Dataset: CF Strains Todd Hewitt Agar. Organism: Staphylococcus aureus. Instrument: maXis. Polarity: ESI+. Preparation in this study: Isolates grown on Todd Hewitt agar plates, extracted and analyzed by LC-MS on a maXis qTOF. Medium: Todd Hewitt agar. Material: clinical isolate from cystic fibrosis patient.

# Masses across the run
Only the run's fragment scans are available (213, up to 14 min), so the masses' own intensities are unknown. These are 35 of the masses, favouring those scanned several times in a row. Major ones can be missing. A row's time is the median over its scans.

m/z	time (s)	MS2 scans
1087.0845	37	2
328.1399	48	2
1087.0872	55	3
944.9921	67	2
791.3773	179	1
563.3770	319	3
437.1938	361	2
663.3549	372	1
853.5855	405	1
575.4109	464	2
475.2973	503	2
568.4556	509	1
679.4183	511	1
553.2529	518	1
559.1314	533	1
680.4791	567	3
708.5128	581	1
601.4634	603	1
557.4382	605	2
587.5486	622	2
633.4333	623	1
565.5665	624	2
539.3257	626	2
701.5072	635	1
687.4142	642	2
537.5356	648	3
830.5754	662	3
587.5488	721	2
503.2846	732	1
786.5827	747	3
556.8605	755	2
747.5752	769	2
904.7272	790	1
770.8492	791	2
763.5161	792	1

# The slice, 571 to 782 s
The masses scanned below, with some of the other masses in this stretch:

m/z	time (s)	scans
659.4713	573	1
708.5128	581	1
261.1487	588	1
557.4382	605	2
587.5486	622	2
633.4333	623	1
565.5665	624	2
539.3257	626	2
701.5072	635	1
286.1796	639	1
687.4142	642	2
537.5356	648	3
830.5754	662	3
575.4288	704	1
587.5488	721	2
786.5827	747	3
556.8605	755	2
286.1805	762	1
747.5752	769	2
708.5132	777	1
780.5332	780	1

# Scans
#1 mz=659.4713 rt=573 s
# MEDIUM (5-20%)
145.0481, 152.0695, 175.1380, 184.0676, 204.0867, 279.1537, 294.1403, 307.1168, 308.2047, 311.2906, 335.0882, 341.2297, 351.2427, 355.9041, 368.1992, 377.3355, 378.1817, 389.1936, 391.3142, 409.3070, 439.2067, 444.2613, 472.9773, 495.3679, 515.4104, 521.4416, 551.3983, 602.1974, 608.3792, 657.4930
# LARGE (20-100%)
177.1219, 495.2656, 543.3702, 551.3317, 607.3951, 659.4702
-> Best ion formula, uncertain: C34H68NaO10+. This ion alone may not settle the call. Much of the strong signal is not assigned to this ion.

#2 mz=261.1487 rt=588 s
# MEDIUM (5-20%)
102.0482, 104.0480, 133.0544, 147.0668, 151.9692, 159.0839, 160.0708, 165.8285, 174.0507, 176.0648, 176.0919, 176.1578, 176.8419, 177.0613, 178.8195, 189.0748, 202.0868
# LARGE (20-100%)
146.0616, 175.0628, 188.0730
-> Best ion formula, uncertain: C16H21O3+. A better scan would help confirm this. Much of the strong signal is not assigned to this ion.

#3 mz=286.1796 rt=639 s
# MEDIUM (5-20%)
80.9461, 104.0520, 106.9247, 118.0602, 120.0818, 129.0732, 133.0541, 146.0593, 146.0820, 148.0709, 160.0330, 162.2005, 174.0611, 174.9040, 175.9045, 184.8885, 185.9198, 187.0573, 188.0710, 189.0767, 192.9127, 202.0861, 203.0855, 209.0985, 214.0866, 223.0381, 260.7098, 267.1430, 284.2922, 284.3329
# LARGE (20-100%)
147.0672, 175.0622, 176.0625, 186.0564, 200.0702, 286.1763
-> Likely formula C18H23NO2 ([M+H]+, ion C18H24NO2+).

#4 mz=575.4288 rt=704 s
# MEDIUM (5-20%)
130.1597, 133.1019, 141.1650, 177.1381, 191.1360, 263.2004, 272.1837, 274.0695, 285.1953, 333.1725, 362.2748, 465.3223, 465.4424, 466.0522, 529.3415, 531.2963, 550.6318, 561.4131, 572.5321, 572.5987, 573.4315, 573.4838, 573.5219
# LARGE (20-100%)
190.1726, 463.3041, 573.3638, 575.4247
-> Fragments with one fitting formula: 133.1019 C10H13+, 130.1597 C8H20N+.

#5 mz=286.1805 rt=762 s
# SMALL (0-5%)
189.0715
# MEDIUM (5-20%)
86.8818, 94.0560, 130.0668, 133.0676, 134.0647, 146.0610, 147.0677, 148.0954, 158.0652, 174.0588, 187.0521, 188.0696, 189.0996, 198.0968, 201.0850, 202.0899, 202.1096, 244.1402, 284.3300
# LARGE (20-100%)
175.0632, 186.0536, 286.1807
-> Likely formula C18H23NO2 ([M+H]+, ion C18H24NO2+). (p = 0.84).
Ranked candidates for C18H23NO2 [M+H]+:
14% 1-hydroxy-2-(non-1-en-1-yl)quinolin-4-one, CCCCCCCC=Cc1cc(=O)c2ccccc2n1O
86% something else

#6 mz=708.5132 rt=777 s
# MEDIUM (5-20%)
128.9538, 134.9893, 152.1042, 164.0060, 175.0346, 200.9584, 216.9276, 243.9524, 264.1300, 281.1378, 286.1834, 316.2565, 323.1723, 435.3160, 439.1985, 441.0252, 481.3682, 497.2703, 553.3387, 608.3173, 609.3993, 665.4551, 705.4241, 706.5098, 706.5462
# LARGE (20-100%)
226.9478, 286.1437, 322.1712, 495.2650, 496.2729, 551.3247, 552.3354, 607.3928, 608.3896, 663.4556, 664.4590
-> Neutral losses: C2H7N to 663.4556.

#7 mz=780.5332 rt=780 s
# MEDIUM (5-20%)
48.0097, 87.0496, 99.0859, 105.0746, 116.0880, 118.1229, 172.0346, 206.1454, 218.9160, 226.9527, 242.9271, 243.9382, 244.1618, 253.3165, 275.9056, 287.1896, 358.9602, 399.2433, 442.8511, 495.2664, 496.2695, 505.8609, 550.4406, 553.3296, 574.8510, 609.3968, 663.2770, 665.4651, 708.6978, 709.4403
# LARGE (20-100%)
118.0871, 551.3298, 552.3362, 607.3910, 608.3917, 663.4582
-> Fragments with one fitting formula: 118.1229 C6H16NO+, 118.0871 C5H12NO2+.

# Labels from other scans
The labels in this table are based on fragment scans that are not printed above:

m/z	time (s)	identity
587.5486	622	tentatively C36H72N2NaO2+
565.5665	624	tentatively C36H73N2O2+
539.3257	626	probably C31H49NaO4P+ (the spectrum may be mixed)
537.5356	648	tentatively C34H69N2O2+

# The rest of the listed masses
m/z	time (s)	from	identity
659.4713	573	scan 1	tentatively C34H68NaO10+ (the spectrum may be mixed)
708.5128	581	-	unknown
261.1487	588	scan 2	tentatively C16H21O3+ (the spectrum may be mixed)
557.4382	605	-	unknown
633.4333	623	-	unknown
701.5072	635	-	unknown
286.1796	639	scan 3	probably C18H23NO2 [M+H]+
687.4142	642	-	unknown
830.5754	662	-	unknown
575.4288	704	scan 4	unknown
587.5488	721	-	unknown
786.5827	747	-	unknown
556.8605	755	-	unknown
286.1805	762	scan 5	probably C18H23NO2 [M+H]+
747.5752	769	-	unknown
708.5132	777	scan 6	unknown
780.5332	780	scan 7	unknown